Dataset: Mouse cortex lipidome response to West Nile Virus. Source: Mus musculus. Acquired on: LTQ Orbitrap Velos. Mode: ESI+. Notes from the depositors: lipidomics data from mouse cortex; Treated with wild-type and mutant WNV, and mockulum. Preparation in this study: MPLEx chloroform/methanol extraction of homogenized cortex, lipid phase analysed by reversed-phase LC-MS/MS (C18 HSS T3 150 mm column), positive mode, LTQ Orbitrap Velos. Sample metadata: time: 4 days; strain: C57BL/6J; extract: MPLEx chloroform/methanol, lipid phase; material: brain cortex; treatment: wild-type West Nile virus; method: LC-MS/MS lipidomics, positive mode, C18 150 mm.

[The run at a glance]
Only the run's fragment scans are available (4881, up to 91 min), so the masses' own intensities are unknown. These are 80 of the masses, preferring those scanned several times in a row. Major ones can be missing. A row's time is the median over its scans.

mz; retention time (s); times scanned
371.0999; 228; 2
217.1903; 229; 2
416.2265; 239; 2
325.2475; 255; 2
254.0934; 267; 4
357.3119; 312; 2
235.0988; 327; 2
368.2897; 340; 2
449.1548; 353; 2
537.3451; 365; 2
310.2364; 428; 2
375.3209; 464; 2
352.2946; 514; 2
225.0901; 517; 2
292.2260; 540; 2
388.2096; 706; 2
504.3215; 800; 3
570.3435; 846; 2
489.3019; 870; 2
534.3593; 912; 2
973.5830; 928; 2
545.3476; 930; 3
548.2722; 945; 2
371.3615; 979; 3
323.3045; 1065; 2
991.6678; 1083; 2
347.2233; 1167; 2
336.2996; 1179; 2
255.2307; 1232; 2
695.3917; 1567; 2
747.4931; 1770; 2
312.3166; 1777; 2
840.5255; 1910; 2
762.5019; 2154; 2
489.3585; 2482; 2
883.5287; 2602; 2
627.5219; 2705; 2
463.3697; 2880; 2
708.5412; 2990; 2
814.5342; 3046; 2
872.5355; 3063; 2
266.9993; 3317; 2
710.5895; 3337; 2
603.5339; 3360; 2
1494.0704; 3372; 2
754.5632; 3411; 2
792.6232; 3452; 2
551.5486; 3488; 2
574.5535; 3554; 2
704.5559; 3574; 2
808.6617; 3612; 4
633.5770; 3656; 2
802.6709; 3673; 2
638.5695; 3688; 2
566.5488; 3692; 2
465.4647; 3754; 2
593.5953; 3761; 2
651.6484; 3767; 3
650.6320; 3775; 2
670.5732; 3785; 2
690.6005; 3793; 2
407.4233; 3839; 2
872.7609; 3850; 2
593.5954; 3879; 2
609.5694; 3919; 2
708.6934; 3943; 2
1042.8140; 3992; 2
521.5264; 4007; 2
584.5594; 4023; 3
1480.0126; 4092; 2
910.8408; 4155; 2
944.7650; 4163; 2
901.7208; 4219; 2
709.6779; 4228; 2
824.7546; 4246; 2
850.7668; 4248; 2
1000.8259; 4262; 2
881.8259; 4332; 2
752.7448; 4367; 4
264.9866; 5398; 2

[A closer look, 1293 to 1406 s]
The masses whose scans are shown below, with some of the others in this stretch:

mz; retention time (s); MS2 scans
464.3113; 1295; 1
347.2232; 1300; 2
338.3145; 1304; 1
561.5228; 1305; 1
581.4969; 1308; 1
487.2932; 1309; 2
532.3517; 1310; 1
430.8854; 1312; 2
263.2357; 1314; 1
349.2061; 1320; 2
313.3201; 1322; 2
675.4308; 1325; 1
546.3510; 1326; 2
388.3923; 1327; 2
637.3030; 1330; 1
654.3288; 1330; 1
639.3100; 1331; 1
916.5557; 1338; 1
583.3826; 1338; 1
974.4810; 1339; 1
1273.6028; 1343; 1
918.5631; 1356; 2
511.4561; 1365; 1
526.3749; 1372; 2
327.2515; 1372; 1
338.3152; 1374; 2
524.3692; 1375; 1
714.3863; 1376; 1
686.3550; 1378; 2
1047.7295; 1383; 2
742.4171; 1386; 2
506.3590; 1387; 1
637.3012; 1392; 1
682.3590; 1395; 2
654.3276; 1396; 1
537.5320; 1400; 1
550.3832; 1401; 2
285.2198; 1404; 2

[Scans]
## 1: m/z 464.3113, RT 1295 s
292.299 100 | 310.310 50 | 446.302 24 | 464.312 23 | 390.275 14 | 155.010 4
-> Lipid LPE O-18:2 (C23H46NO6P, [M+H]+); chains and positions are not fixed. Estimated probability 0.95.
Peak assignments: 464.312 precursor; 446.302 C23H45NO5P+ loss of H2O; 390.275 C20H41NO4P+ loss of C3H6O2; 310.310 C20H40NO+ loss of C3H7O5P; 292.299 C20H38N+ loss of C3H9O6P; 155.010 C3H8O5P+

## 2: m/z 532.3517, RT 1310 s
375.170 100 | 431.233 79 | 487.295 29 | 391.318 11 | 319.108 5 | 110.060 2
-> Mass differences fit C2H7N to 487.295. Candidate ion formulas, none certain: C31H51NO4P+ 0.80; C33H46N3O3+ 0.16. Top candidate: [M+H]+ of C31H50NO4P. Assuming C31H51NO4P+: assigned ions: 487.295 C29H44O4P+, 431.233 C25H36O4P+, 375.170 C21H28O4P+, 319.108 C17H20O4P+.

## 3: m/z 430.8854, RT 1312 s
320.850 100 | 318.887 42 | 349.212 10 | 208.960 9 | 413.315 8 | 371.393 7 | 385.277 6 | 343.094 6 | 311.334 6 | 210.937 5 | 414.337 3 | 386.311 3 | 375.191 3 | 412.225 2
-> Reads as inorganic or metal-containing ion. A better scan would help confirm this. Estimated probability 0.78.

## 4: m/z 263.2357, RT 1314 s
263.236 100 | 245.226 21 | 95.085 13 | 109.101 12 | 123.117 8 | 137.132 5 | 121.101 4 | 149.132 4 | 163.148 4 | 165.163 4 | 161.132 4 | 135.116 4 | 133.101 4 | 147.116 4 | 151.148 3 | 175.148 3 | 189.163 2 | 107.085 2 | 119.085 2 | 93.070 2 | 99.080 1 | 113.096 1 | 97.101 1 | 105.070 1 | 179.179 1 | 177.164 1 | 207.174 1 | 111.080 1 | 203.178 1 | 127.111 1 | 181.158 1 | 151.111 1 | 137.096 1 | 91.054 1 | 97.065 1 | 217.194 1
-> The ion is C18H31O+. Estimated probability 1.00.
Peak assignments: 263.236 precursor; 245.226 C18H29+ loss of H2O; 207.174 C14H23O+ loss of C4H8; 189.163 C14H21+ loss of C4H10O; 179.179 C13H23+ loss of C5H8O; 177.164 C13H21+ loss of C5H10O; 175.148 C13H19+ loss of C5H12O; 165.163 C12H21+ loss of C6H10O; 163.148 C12H19+ loss of C6H12O; 161.132 C12H17+ loss of C6H14O; 151.148 C11H19+ loss of C7H12O; 149.132 C11H17+ loss of C7H14O; 147.116 C11H15+ loss of C7H16O; 137.132 C10H17+ loss of C8H14O; 135.116 C10H15+ loss of C8H16O; 133.101 C10H13+ loss of C8H18O; 123.117 C9H15+ loss of C9H16O; 121.101 C9H13+ loss of C9H18O; 119.085 C9H11+ loss of C9H20O; 113.096 C7H13O+ loss of C11H18; 109.101 C8H13+ loss of C10H18O; 107.085 C8H11+ loss of C10H20O; 105.070 C8H9+ loss of C10H22O; 99.080 C6H11O+ loss of C12H20; 97.101 C7H13+ loss of C11H18O; 95.085 C7H11+ loss of C11H20O; 93.070 C7H9+ loss of C11H22O

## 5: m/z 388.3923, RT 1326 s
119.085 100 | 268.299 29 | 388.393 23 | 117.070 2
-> The ion is C27H50N+. Estimated probability 1.00.
Peak assignments: 388.393 precursor; 268.299 C18H38N+ loss of C9H12; 119.085 C9H11+

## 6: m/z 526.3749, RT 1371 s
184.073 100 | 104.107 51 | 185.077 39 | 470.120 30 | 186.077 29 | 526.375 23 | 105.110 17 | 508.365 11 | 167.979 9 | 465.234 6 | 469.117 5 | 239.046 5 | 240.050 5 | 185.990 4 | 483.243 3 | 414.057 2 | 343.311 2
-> The ion is C26H55NO7P+. The selected precursor is its M+2 isotope peak. Estimated probability 0.91.

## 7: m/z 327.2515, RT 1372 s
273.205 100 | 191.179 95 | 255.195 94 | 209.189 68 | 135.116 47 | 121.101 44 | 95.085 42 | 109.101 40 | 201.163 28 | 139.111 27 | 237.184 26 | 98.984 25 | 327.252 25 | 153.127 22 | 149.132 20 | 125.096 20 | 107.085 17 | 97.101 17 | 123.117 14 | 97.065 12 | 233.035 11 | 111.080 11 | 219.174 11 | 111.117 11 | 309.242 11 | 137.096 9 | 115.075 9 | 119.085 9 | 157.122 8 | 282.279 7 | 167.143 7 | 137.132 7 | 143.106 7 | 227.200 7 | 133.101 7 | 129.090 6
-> C19H35O4+; most likely C19H34O4 as [M+H]+. No structure assigned. Estimated probability 0.77.
Peak assignments: 327.252 precursor; 309.242 C19H33O3+ loss of H2O; 273.205 C15H29O4+ loss of C4H6; 255.195 C15H27O3+ loss of C4H8O; 237.184 C15H25O2+ loss of C4H10O2; 227.200 C14H27O2+ loss of C5H8O2; 209.189 C14H25O+ loss of C5H10O3; 191.179 C14H23+ loss of C5H12O4; 167.143 C11H19O+ loss of C8H16O3; 157.122 C9H17O2+ loss of C10H18O2; 153.127 C10H17O+ loss of C9H18O3; 149.132 C11H17+ loss of C8H18O4; 143.106 C8H15O2+ loss of C11H20O2; 139.111 C9H15O+ loss of C10H20O3; 137.132 C10H17+ loss of C9H18O4; 137.096 C9H13O+ loss of C10H22O3; 135.116 C10H15+ loss of C9H20O4; 133.101 C10H13+; 129.090 C7H13O2+ loss of C12H22O2; 125.096 C8H13O+; 123.117 C9H15+; 121.101 C9H13+; 119.085 C9H11+; 115.075 C6H11O2+; 111.117 C8H15+; 111.080 C7H11O+; 109.101 C8H13+; 107.085 C8H11+; 97.101 C7H13+; 97.065 C6H9O+; 95.085 C7H11+
Chance of each structure for C19H34O4 [M+H]+: 1,6-dioxacyclohenicosane-7,21-dione, O=C1CCCCCCCCCCCCCC(=O)OCCCCO1: 0.48; not listed: 0.52

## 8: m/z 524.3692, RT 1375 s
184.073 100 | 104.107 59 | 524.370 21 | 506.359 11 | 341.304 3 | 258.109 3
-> [M+H]+ of LPC 18:0, C26H54NO7P (rule-based lipid annotation).
Peak assignments: 524.370 precursor; 506.359 C26H53NO6P+ loss of H2O; 184.073 C5H15NO4P+; 104.107 C5H14NO+

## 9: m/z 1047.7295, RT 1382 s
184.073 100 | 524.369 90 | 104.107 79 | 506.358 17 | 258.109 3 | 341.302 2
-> The ion is C52H109N2O14P2+. Estimated probability 0.99. Class: Glycerophospholipids.
Peak assignments: 506.358 C26H53NO6P+; 184.073 C5H15NO4P+; 104.107 C5H14NO+

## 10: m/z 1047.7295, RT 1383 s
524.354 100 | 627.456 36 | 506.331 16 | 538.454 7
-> The ion is C52H109N2O14P2+. A better scan would help confirm this. Some main peaks are unassigned, so the spectrum may be mixed.

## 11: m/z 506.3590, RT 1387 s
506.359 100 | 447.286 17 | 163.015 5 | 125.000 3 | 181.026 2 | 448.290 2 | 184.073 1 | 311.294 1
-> [M+H]+ of LPC O-18:2, C26H52NO6P; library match, given at the level the spectrum supports.
Peak assignments: 506.359 precursor; 447.286 C23H44O6P+ loss of C3H9N; 184.073 C5H15NO4P+; 181.026 C5H10O5P+; 163.015 C5H8O4P+; 125.000 C2H6O4P+

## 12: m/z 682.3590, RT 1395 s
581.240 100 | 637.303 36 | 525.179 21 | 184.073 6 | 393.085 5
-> Mass differences fit C2H7N to 637.303. Candidate ion formulas, none certain: C31H56NO15+ 0.28; C35H56NO10S+ 0.22.

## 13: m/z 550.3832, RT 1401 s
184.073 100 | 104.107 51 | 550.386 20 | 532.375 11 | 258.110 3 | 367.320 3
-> Fragments are those of a lysophosphatidylcholine. Mass fits LPC 20:1, C28H56NO7P, as [M+H]+.
Peak assignments: 550.386 precursor; 532.375 C28H55NO6P+ loss of H2O; 184.073 C5H15NO4P+; 104.107 C5H14NO+

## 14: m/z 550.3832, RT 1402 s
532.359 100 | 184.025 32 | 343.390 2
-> The ion is C28H57NO7P+. A better scan would help confirm this. Some main peaks are unassigned, so the spectrum may be mixed.

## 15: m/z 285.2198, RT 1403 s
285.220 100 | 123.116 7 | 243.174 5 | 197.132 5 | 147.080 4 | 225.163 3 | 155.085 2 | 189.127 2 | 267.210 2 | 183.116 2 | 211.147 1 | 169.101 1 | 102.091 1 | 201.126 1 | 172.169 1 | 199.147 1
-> The ion is C20H29O+. Estimated probability 1.00.
Peak assignments: 285.220 precursor; 267.210 C20H27+ loss of H2O; 243.174 C17H23O+ loss of C3H6; 225.163 C17H21+ loss of C3H8O; 211.147 C16H19+ loss of C4H10O; 201.126 C14H17O+ loss of C6H12; 199.147 C15H19+ loss of C5H10O; 197.132 C15H17+ loss of C5H12O; 189.127 C13H17O+ loss of C7H12; 183.116 C14H15+ loss of C6H14O; 169.101 C13H13+ loss of C7H16O; 155.085 C12H11+ loss of C8H18O; 147.080 C10H11O+ loss of C10H18; 123.116 C9H15+ loss of C11H14O

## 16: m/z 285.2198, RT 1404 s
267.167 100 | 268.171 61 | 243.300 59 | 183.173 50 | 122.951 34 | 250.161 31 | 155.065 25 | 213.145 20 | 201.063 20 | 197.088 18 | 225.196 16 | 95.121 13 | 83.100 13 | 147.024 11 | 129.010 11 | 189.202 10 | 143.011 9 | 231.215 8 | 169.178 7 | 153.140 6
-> The ion is C20H29O+. A better scan would help confirm this. Some main peaks are unassigned, so the spectrum may be mixed.

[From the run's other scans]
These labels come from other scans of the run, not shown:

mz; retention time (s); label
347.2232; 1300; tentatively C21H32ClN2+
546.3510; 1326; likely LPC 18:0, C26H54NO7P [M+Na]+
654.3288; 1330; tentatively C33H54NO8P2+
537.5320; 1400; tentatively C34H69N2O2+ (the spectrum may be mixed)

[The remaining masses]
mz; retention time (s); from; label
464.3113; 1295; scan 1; LPE O-18:2, C23H46NO6P [M+H]+
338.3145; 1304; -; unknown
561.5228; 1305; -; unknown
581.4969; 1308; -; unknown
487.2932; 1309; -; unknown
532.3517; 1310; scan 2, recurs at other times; unknown (perhaps background, or a peak's tail)
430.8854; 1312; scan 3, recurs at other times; probably an inorganic or metal-containing ion (perhaps background, or a peak's tail)
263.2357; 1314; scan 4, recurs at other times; C18H31O+ (perhaps background, or a peak's tail)
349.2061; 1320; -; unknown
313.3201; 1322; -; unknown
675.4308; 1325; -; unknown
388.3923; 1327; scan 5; C27H50N+
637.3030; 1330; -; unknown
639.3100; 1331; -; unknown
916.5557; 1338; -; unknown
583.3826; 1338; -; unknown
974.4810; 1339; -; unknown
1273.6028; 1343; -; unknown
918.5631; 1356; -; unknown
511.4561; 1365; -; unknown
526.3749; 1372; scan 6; perhaps an isotope peak of C26H55NO7P+
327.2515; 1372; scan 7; probably C19H34O4 [M+H]+
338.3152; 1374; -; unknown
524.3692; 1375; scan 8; LPC 18:0, C26H54NO7P [M+H]+
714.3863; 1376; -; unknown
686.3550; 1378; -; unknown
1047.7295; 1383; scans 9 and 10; C52H109N2O14P2+
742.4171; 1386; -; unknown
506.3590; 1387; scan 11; putatively LPC O-18:2, C26H52NO6P [M+H]+
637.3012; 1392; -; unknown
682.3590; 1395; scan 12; unknown
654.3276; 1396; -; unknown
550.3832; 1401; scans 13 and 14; LPC 20:1, C28H56NO7P [M+H]+
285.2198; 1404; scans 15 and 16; C20H29O+